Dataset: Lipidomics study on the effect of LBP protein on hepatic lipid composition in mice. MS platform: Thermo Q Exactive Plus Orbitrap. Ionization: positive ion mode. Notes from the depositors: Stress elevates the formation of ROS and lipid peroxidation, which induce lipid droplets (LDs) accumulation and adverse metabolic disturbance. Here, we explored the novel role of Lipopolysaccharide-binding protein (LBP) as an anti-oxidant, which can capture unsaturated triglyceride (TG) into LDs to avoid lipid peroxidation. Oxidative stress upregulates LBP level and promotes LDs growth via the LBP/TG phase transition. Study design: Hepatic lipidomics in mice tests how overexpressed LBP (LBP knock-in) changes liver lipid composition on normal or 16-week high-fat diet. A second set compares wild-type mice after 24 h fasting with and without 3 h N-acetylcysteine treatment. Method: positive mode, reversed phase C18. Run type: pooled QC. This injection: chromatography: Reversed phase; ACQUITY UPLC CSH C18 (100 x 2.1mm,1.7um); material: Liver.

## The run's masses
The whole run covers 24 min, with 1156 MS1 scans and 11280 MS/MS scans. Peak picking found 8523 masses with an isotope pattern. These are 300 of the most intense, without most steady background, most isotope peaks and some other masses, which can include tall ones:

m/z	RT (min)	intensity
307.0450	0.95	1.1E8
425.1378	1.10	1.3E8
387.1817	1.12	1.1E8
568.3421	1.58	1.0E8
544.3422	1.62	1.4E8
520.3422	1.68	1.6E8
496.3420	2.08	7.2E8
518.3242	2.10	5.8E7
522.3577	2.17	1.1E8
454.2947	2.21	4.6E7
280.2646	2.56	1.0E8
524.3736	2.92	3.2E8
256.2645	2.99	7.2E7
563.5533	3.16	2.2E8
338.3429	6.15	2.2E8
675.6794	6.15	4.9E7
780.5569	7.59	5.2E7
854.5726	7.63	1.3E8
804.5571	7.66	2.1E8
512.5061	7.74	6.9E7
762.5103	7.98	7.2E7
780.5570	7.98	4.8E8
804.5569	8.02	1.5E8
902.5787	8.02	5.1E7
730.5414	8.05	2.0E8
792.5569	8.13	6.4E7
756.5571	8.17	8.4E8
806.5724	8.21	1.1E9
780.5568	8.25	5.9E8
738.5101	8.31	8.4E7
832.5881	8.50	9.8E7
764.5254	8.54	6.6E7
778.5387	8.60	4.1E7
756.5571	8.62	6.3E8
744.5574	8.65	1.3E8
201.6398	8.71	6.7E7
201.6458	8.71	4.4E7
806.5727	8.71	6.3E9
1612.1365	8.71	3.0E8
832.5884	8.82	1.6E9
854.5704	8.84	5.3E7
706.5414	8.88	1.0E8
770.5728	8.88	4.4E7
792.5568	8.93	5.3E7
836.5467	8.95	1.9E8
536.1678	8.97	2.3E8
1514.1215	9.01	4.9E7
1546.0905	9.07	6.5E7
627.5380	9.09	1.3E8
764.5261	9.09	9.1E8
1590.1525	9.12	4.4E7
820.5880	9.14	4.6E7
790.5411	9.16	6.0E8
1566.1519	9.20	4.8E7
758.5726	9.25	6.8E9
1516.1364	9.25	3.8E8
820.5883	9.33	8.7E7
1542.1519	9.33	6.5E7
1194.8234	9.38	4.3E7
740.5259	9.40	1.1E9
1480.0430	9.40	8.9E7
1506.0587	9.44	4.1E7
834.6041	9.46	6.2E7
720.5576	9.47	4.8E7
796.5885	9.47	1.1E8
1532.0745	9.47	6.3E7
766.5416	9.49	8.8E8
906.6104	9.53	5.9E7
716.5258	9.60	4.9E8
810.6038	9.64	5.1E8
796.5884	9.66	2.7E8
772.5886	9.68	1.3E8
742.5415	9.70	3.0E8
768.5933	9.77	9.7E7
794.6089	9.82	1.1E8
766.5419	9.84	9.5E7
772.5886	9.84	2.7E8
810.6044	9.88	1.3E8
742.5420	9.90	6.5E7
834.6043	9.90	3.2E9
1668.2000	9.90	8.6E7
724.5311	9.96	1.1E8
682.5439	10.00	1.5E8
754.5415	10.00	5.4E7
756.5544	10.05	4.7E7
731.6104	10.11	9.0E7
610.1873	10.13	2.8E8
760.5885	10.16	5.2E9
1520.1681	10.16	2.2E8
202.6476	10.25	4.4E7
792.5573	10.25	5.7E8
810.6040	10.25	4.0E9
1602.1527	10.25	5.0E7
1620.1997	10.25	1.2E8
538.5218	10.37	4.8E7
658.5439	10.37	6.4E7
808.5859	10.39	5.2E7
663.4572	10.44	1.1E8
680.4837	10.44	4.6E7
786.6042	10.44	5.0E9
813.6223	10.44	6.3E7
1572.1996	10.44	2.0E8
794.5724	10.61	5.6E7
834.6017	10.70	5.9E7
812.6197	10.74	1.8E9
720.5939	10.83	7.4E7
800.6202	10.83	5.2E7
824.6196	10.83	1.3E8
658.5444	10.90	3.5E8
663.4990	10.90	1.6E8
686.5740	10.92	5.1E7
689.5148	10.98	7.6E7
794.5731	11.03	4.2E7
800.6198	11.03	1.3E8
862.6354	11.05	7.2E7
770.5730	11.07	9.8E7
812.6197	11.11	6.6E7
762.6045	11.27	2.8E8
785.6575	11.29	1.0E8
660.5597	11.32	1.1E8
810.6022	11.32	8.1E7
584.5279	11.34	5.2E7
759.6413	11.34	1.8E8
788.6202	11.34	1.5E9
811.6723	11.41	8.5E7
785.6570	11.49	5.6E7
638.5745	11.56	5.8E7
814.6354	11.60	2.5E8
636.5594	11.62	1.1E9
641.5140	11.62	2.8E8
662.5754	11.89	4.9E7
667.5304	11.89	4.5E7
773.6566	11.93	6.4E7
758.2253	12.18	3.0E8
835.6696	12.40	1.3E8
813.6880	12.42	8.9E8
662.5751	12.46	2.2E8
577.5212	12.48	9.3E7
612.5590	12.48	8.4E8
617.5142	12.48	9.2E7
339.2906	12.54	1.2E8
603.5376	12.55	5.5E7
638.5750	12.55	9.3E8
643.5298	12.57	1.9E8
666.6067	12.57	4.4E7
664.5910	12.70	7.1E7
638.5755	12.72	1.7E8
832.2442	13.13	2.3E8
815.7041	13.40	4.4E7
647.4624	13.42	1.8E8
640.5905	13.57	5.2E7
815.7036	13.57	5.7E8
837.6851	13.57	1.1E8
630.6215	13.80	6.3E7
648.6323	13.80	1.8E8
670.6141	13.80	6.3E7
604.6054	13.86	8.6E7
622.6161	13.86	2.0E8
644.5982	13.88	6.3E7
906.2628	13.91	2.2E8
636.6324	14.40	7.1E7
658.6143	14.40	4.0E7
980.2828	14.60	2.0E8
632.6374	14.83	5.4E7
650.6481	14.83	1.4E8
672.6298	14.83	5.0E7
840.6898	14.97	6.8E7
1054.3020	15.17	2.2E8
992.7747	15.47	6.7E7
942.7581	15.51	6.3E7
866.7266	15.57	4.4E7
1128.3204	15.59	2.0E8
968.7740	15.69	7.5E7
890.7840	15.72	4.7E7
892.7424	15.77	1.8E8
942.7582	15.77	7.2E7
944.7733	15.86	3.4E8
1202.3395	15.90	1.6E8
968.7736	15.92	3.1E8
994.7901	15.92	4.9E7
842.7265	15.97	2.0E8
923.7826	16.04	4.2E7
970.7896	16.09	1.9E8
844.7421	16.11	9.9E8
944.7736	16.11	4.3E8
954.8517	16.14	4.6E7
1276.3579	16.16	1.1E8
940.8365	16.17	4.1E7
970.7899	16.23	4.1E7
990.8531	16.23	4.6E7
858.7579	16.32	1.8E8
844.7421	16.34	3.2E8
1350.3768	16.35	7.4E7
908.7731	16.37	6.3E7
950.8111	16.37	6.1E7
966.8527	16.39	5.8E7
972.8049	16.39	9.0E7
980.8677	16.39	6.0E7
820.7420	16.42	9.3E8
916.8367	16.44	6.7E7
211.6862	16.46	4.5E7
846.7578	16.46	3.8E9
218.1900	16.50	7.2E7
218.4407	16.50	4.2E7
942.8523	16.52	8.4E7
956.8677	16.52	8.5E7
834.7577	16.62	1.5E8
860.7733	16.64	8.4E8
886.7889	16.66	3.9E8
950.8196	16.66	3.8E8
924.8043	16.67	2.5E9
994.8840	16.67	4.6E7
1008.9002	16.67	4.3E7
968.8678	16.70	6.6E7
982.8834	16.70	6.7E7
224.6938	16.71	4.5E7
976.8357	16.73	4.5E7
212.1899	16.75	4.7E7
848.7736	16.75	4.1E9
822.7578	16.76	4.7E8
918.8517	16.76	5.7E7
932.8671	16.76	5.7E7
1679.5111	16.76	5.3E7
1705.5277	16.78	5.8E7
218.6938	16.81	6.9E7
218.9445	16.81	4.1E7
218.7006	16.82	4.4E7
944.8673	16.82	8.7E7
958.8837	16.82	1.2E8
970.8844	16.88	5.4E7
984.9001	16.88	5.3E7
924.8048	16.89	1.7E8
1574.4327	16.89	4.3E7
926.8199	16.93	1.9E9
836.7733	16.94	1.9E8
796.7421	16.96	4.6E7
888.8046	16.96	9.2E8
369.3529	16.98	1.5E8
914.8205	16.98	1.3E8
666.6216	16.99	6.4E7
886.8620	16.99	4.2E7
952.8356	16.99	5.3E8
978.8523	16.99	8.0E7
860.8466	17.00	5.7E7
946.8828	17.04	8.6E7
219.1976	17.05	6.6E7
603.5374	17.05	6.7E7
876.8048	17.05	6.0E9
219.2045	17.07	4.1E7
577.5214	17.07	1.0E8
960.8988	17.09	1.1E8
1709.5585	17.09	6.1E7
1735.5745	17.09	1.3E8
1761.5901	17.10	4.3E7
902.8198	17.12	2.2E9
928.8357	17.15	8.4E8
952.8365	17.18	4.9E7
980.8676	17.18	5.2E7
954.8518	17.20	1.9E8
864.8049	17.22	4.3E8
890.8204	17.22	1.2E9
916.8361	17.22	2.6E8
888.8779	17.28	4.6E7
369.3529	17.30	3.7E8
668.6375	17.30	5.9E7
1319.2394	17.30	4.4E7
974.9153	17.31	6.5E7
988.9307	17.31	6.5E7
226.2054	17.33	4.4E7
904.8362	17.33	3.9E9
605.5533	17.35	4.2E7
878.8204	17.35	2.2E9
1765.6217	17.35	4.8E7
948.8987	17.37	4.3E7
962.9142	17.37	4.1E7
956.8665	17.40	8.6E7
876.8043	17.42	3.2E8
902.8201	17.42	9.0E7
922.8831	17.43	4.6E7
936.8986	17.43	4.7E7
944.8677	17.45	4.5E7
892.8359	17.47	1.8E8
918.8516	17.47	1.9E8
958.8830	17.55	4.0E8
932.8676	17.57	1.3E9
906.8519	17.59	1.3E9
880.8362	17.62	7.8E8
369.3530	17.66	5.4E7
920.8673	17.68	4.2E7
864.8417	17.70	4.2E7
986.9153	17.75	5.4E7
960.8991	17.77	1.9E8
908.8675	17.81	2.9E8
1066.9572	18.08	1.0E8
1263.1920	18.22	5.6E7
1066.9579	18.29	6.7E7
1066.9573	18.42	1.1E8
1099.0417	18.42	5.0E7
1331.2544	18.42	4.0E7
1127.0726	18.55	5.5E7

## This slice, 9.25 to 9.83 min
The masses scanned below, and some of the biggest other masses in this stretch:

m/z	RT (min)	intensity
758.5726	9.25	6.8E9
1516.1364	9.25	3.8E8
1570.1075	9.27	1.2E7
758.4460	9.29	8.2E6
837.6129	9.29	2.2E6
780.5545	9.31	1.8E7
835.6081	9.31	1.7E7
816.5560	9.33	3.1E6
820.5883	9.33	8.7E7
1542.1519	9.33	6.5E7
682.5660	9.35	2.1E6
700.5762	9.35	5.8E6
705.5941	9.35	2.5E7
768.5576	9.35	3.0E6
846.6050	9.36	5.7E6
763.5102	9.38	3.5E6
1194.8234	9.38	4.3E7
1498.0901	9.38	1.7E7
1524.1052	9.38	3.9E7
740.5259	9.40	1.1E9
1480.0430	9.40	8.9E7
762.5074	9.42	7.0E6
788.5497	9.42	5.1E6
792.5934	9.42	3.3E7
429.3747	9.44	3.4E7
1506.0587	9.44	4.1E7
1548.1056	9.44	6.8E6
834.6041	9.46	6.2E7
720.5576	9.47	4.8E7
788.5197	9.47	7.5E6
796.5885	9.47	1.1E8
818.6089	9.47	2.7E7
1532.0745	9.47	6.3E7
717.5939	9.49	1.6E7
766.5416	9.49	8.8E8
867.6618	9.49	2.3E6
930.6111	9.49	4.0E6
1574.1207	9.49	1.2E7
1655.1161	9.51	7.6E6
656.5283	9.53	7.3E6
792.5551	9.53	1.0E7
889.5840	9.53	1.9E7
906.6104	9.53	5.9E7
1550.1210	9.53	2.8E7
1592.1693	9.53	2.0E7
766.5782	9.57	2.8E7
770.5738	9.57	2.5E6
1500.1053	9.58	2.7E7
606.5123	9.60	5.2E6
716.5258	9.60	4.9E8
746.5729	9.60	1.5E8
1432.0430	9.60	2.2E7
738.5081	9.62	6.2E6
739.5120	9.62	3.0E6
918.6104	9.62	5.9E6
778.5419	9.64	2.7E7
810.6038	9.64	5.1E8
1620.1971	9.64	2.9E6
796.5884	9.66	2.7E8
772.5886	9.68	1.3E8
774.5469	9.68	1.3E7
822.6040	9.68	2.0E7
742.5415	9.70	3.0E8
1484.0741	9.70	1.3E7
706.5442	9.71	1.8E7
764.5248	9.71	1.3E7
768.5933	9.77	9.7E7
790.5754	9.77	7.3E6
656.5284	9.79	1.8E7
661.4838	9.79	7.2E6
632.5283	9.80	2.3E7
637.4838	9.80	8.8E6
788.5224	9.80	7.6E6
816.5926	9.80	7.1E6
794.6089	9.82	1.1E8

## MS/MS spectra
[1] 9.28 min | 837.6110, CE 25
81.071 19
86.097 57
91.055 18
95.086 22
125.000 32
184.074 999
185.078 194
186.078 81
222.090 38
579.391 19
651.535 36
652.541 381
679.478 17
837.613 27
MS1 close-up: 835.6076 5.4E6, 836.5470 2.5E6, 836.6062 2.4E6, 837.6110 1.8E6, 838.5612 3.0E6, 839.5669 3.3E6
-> Best ion formula, uncertain: C47H86N2O8P+. This ion alone may not settle the call.
Peaks: 86.097 C5H12N+; 184.074 C5H15NO4P+; 837.613 C47H86N2O8P+ (precursor)

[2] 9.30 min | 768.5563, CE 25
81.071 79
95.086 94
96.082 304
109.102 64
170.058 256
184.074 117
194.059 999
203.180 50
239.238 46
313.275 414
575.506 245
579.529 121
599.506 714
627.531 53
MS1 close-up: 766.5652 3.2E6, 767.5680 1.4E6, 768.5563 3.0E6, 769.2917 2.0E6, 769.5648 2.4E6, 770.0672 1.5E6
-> Ion formula C43H79NO8P+; adduct and structure open. Likely class: Glycerophospholipids.
Peaks: 81.071 C6H9+; 95.086 C7H11+; 96.082 C6H10N+; 109.102 C8H13+; 170.058 C4H13NO4P+; 184.074 C5H15NO4P+; 194.059 C6H13NO4P+; 203.180 C15H23+; 239.238 C16H31O+; 575.506 C37H67O4+; 599.506 C39H67O4+

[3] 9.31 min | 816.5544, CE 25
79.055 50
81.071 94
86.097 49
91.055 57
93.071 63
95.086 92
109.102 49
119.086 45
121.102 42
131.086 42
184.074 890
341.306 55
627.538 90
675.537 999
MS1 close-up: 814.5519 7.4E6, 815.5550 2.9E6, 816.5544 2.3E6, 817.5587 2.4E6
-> Ion formula C47H79NO8P+; adduct and structure open.

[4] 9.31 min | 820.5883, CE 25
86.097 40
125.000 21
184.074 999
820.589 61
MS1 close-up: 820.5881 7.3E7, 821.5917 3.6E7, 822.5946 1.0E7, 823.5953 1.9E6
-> Ion C47H83NO8P+, likely [M+H]+ of C47H82NO8P; structure open. Likely class: Glycerophospholipids.
Peaks: 184.074 C5H15NO4P+; 820.589 C47H83NO8P+ (precursor)

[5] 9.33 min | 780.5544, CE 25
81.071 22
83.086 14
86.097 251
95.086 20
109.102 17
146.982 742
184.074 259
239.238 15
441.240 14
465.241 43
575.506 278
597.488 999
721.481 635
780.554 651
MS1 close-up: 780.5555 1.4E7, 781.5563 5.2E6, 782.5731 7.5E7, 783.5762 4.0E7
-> Ion C42H80NNaO8P+, likely [M+Na]+ of C42H80NO8P; structure open. Likely class: Glycerophospholipids.
Peaks: 86.097 C5H12N+; 146.982 C2H5NaO4P+; 465.241 C23H39NaO6P+; 575.506 C35H68NaO4+; 780.554 C42H80NNaO8P+ (precursor)

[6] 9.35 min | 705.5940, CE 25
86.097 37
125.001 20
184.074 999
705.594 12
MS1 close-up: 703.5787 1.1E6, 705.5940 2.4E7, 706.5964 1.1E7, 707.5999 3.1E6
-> Ion formula C39H82N2O6P+; adduct and structure open. Likely class: Sphingolipids.
Peaks: 184.074 C5H15NO4P+; 705.594 C39H82N2O6P+ (precursor)

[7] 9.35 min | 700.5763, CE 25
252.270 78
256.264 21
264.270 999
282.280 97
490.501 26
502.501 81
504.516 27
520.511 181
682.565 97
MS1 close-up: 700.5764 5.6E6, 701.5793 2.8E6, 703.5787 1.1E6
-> The fragments point to hexosylceramide: HexCer 18:1;O2/16:0, C40H77NO8, [M+H]+. Double-bond positions are not determined.
Peaks: 252.270 C17H34N+; 502.501 C34H64NO+; 520.511 C34H66NO2+; 682.565 C40H76NO7+ loss of H2O

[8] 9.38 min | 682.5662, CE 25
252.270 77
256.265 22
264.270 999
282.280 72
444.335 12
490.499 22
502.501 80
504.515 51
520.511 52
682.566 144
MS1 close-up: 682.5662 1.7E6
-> Elutes with scan 7, and the two masses fit one molecule, C40H77NO8, as [M+H]+ there and [M+H-H2O]+ here. That would make the ion C40H76NO7+.

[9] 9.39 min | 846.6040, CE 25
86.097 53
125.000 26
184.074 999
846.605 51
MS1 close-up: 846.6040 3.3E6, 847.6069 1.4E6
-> Ion C49H85NO8P+, likely [M+H]+ of C49H84NO8P; structure open. Likely class: Glycerophospholipids.
Peaks: 86.097 C5H12N+; 184.074 C5H15NO4P+; 846.605 C49H85NO8P+ (precursor)

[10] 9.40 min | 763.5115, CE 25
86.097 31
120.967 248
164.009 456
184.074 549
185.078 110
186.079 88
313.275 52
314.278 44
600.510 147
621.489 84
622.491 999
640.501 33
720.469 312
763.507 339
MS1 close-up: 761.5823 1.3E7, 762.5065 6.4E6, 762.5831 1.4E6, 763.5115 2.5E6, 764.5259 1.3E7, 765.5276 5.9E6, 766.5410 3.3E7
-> Ion formula C41H74NNaO8P+; adduct and structure open. The selected precursor is its M+1 isotope peak.

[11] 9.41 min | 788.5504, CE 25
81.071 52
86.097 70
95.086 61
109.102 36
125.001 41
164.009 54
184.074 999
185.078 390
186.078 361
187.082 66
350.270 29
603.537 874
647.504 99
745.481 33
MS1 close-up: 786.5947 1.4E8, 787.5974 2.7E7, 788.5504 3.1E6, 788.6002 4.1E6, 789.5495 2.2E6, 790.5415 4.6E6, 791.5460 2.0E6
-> Ion C42H79NO10P+, likely [M+H]+ of C42H78NO10P; structure open. Likely class: Glycerophospholipids.
Peaks: 81.071 C6H9+; 86.097 C5H12N+; 95.086 C7H11+; 125.001 C2H6O4P+; 184.074 C5H15NO4P+; 186.078 C8H12NO4+

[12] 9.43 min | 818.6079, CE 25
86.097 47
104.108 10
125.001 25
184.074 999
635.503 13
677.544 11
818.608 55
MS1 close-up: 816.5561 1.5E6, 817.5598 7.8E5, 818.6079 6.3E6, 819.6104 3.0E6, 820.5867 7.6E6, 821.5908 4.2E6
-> ether phosphatidylcholine; PC O-40:7; C48H84NO7P; [M+H]+. Only the total of carbons and double bonds is known.
Peaks: 86.097 C5H12N+; 184.074 C5H15NO4P+; 818.608 C48H85NO7P+ (precursor)

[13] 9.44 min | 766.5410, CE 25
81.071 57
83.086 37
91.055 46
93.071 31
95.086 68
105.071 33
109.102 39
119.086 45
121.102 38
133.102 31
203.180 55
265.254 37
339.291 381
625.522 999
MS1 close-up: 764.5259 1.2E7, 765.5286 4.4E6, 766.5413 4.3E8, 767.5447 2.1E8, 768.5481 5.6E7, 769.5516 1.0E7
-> Lipid: PE 38:5 (C43H76NO8P, [M+H]+). Only the total of carbons and double bonds is known.
Peaks: 81.071 C6H9+; 91.055 C7H7+; 95.086 C7H11+; 119.086 C9H11+; 203.180 C15H23+; 339.291 C21H39O3+

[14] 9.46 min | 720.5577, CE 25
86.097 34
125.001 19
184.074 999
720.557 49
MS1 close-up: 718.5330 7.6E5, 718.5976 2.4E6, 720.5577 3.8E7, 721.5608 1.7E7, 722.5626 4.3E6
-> Ion formula C39H79NO8P+; adduct and structure open. Likely class: Glycerophospholipids.
Peaks: 184.074 C5H15NO4P+; 720.557 C39H79NO8P+ (precursor)

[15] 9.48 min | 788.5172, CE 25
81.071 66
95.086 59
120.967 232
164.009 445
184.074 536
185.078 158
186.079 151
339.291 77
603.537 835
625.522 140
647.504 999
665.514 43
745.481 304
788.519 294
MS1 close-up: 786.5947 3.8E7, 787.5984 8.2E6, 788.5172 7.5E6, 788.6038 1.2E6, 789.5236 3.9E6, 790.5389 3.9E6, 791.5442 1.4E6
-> Small ions: 95.086 C7H11+, 81.071 C6H9+. No confident formula. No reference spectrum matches.

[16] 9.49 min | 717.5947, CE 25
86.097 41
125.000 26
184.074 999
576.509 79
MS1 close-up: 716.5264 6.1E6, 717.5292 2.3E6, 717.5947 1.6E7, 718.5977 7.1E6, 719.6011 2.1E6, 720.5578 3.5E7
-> Ion C40H82N2O6P+, likely [M+H]+ of C40H81N2O6P; structure open.
Peaks: 86.097 C5H12N+; 184.074 C5H15NO4P+

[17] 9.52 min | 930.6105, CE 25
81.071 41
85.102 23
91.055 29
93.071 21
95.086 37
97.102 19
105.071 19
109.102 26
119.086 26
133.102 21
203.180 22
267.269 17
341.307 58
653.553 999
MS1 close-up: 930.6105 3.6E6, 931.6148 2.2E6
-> Lipid: PI 40:5 (C49H85O13P, [M+NH4]+).
Peaks: 81.071 C6H9+; 341.307 C21H41O3+

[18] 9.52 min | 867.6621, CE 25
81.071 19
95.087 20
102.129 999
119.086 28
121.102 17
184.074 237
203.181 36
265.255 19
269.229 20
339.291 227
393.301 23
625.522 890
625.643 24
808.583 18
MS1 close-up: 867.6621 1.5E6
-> Best ion formula, uncertain: C49H92N2O8P+.
Structure candidates for C49H88NO8P [M+NH4]+, most likely first: CCCCCC=CCC=CCC=CCC=CCCCC(=O)OCC(COP(=O)(O)OCCN(C)C)OC(=O)CCCCCCCCCCCC=CCCCCCCCC: 17%; CCCCCC=CCC=CCC=CCC=CCCCC(=O)OC(COC(=O)CCCCCCCCCCCC=CCCCCCCCC)COP(=O)(O)OCCN(C)C: 6%; not listed: 77%
Peaks: 102.129 C6H16N+; 184.074 C5H15NO4P+

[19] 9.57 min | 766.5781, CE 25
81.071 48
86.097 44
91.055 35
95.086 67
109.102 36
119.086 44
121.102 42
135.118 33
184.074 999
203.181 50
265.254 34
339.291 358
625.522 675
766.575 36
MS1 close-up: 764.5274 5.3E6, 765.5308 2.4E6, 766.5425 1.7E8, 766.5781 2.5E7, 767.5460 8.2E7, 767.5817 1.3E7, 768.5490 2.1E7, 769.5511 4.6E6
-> Ion formula C44H81NO7P+; adduct and structure open.
Peaks: 81.071 C6H9+; 86.097 C5H12N+; 95.086 C7H11+; 119.086 C9H11+; 184.074 C5H15NO4P+; 203.181 C15H23+; 766.575 C44H81NO7P+ (precursor)

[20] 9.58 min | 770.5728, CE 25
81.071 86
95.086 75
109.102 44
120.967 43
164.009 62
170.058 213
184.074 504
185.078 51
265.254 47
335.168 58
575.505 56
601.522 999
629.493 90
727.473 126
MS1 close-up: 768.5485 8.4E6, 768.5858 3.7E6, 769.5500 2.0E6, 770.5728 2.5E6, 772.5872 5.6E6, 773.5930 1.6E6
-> [M+H]+ of PE 38:3, C43H80NO8P.
Peaks: 81.071 C6H9+; 95.086 C7H11+; 109.102 C8H13+; 170.058 C4H13NO4P+; 184.074 C5H15NO4P+; 335.168 C22H23O3+; 601.522 C39H69O4+; 629.493 C36H70O6P+

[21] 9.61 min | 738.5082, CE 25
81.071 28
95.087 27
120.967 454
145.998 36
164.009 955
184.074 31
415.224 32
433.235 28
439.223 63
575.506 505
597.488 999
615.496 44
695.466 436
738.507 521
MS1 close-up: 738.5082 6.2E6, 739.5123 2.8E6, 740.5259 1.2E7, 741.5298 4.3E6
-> Ion C39H74NNaO8P+, likely [M+Na]+ of C39H74NO8P; structure open. Likely class: Glycerophospholipids.
Peaks: 164.009 C2H8NNaO4P+; 575.506 C35H68NaO4+; 597.488 C37H66NaO4+; 695.466 C37H69NaO8P+ loss of C2H5N; 738.507 C39H74NNaO8P+ (precursor)

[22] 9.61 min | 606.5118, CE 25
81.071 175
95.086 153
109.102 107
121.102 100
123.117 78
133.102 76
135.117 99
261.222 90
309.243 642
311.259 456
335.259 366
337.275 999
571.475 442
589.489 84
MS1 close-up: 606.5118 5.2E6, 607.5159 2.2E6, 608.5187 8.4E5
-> Lipid: DG 34:4 (C37H64O5, [M+NH4]+). Only the total of carbons and double bonds is known.
Peaks: 81.071 C6H9+; 95.086 C7H11+; 109.102 C8H13+; 123.117 C9H15+; 133.102 C10H13+; 135.117 C10H15+; 571.475 C37H63O4+ loss of H2O + NH3; 589.489 C37H65O5+ loss of NH3

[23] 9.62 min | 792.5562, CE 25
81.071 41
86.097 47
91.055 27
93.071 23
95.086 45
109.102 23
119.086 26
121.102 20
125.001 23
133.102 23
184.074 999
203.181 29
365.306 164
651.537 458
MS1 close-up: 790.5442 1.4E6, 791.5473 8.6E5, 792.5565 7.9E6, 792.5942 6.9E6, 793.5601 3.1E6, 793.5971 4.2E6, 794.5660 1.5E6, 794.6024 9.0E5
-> Ion formula C43H80NNaO8P+; adduct and structure open. Likely class: Glycerophospholipids. This ion alone may not settle the call.
Peaks: 81.071 C6H9+; 86.097 C5H12N+; 95.086 C7H11+; 365.306 C21H42NaO3+; 651.537 C41H72NaO4+

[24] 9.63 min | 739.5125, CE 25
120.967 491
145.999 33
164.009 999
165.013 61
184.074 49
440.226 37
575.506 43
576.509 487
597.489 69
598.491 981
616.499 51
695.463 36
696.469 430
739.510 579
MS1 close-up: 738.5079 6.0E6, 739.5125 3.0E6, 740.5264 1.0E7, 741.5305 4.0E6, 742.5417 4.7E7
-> Likely the lipid PE 34:2 (C39H74NO8P, [M+Na]+). The selected precursor is its M+1 isotope peak.

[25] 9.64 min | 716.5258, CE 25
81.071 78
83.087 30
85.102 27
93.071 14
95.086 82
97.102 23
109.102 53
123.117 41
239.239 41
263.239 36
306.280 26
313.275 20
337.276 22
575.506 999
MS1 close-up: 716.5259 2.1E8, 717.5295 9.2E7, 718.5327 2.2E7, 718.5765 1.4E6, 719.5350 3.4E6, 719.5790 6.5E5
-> Appears at about the same time as scan 21, and the two masses fit one molecule, C39H74NO8P, as [M+Na]+ there and [M+H]+ here. Lipid: PE 34:2 (C39H74NO8P, [M+H]+). Sum composition; the individual chains are not resolved.
Peaks: 81.071 C6H9+; 95.086 C7H11+; 109.102 C8H13+; 123.117 C9H15+; 239.239 C16H31O+; 575.506 C37H67O4+

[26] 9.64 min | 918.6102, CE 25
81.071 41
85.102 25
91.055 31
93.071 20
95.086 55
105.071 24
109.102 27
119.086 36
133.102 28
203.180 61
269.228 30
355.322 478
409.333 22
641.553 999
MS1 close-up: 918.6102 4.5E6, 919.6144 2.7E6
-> Lipid: PI 39:4 (C48H85O13P, [M+NH4]+).
Peaks: 81.071 C6H9+; 95.086 C7H11+; 203.180 C15H23+; 641.553 C42H73O4+

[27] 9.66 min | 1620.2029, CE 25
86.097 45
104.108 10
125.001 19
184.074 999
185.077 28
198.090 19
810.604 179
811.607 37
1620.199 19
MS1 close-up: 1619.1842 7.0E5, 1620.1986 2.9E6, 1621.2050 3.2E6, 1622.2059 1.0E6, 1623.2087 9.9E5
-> Likely the lipid PC 38:4 (C46H84NO8P, [2M+H]+). This ion alone may not settle the call.
Peaks: 86.097 C5H12N+; 184.074 C5H15NO4P+; 1620.199 C92H169N2O16P2+ (precursor)

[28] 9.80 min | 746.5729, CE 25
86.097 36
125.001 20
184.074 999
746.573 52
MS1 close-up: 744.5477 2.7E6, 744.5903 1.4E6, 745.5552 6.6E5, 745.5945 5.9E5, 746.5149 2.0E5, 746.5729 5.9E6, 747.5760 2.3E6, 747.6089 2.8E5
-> Ion C41H81NO8P+, likely [M+H]+ of C41H80NO8P; structure open. Likely class: Glycerophospholipids.
Peaks: 184.074 C5H15NO4P+; 746.573 C41H81NO8P+ (precursor)

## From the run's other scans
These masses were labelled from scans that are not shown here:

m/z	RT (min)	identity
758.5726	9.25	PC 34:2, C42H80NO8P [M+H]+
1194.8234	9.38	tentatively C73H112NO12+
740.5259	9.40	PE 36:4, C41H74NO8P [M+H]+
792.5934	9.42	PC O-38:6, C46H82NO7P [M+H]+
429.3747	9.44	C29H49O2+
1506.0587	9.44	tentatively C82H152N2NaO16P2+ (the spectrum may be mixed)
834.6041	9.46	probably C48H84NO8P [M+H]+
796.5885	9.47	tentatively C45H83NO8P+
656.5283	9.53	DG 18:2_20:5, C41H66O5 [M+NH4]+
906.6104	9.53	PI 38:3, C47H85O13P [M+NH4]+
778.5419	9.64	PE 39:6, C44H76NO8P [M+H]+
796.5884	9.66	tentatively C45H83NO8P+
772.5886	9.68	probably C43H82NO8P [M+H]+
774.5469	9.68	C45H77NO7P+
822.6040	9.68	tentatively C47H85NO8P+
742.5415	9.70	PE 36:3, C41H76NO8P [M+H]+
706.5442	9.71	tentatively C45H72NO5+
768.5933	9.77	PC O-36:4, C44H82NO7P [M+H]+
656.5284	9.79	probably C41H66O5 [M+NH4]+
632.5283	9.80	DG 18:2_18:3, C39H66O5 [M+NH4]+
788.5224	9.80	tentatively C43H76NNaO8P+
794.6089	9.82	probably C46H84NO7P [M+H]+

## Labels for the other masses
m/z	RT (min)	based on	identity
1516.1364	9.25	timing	probably [2M+H]+ of the molecule that gives 758.5726 (PC 34:2)
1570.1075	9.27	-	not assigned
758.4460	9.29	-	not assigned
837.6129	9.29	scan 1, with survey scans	probably an isotope peak of 835.6081, and not the ion that its scan alone suggests
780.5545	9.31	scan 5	probably C42H80NO8P [M+Na]+
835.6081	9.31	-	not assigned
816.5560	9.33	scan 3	probably C47H79NO8P+
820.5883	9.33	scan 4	probably C47H82NO8P [M+H]+
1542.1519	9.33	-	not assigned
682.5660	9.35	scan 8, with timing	probably [M+H-H2O]+ of the molecule that gives 700.5762 (HexCer 18:1;O2/16:0)
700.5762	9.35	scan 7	HexCer 18:1;O2/16:0, C40H77NO8 [M+H]+
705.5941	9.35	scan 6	C39H82N2O6P+
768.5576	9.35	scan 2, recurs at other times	C43H79NO8P+ (perhaps background, or a peak's tail)
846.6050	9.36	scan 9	probably C49H84NO8P [M+H]+
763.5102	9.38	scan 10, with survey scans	probably an isotope peak of 762.5074
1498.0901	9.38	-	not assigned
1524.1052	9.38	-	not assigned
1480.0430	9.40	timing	probably [2M+H]+ of the molecule that gives 740.5259 (PE 36:4)
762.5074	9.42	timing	probably [M+Na]+ of the molecule that gives 740.5259 (PE 36:4)
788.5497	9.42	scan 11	probably C42H78NO10P [M+H]+
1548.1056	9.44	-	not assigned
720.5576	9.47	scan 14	C39H79NO8P+
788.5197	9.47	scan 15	not assigned
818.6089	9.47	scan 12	PC O-40:7, C48H84NO7P [M+H]+
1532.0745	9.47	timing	probably [2M+H]+ of the molecule that gives 766.5416 (PE 38:5)
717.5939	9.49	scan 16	probably C40H81N2O6P [M+H]+
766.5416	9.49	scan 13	PE 38:5, C43H76NO8P [M+H]+
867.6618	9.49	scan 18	tentatively C49H92N2O8P+
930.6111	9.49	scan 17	PI 40:5, C49H85O13P [M+NH4]+
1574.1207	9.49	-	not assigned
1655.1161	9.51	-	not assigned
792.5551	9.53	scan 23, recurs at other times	probably C43H80NNaO8P+ (perhaps background, or a peak's tail)
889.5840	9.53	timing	probably [M+H]+ of the molecule that gives 906.6104 (PI 38:3)
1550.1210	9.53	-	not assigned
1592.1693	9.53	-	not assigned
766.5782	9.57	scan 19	C44H81NO7P+
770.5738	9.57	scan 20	PE 38:3, C43H80NO8P [M+H]+
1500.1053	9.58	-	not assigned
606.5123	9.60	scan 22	DG 34:4, C37H64O5 [M+NH4]+
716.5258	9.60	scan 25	PE 34:2, C39H74NO8P [M+H]+
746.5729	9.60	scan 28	probably C41H80NO8P [M+H]+
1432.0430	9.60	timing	probably [2M+H]+ of the molecule that gives 716.5258 (PE 34:2)
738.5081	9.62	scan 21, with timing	probably [M+Na]+ of the molecule that gives 716.5258 (PE 34:2)
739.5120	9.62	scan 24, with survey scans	probably an isotope peak of 738.5081
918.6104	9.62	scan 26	PI 39:4, C48H85O13P [M+NH4]+
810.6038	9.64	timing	probably [M+H]+ of the molecule that gives 1620.1971 (likely PC 38:4)
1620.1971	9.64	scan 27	likely PC 38:4, C46H84NO8P [2M+H]+
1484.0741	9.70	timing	probably [2M+H]+ of the molecule that gives 742.5415 (PE 36:3)
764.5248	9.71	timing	probably [M+Na]+ of the molecule that gives 742.5415 (PE 36:3)
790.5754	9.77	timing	probably [M+Na]+ of the molecule that gives 768.5933 (PC O-36:4)
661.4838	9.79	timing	probably [M+Na]+ of the molecule that gives 656.5284 (C41H66O5)
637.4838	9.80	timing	probably [M+Na]+ of the molecule that gives 632.5283 (DG 18:2_18:3)
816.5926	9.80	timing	probably [M+Na]+ of the molecule that gives 794.6089 (C46H84NO7P)

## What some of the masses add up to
- At 9.25 min, 2 masses probably come from one molecule, PC 34:2 (C42H80NO8P): 758.5726 [M+H]+ and 1516.1364 [2M+H]+.
- At 9.35 min, 2 masses probably come from one molecule, HexCer 18:1;O2/16:0 (C40H77NO8): 700.5762 [M+H]+ and 682.5660 [M+H-H2O]+.
- At 9.40 min, 3 masses probably come from one molecule, PE 36:4 (C41H74NO8P): 740.5259 [M+H]+, 762.5074 [M+Na]+ and 1480.0430 [2M+H]+.
- At 9.49 min, 2 masses probably come from one molecule, PE 38:5 (C43H76NO8P): 766.5416 [M+H]+ and 1532.0745 [2M+H]+.
- At 9.53 min, 2 masses probably come from one molecule, PI 38:3 (C47H85O13P): 906.6104 [M+NH4]+ and 889.5840 [M+H]+.
- At 9.60 min, 3 masses probably come from one molecule, PE 34:2 (C39H74NO8P): 716.5258 [M+H]+, 738.5081 [M+Na]+ and 1432.0430 [2M+H]+.
- At 9.64 min, 2 masses probably come from one molecule, likely PC 38:4 (C46H84NO8P): 1620.1971 [2M+H]+ and 810.6038 [M+H]+.
- At 9.70 min, 3 masses probably come from one molecule, PE 36:3 (C41H76NO8P): 742.5415 [M+H]+, 764.5248 [M+Na]+ and 1484.0741 [2M+H]+.
- At 9.77 min, 2 masses probably come from one molecule, PC O-36:4 (C44H82NO7P): 768.5933 [M+H]+ and 790.5754 [M+Na]+.
- At 9.79 min, 2 masses probably come from one molecule, C41H66O5: 656.5284 [M+NH4]+ and 661.4838 [M+Na]+.
- At 9.80 min, 2 masses probably come from one molecule, DG 18:2_18:3 (C39H66O5): 632.5283 [M+NH4]+ and 637.4838 [M+Na]+.
- At 9.82 min, 2 masses probably come from one molecule, C46H84NO7P: 794.6089 [M+H]+ and 816.5926 [M+Na]+.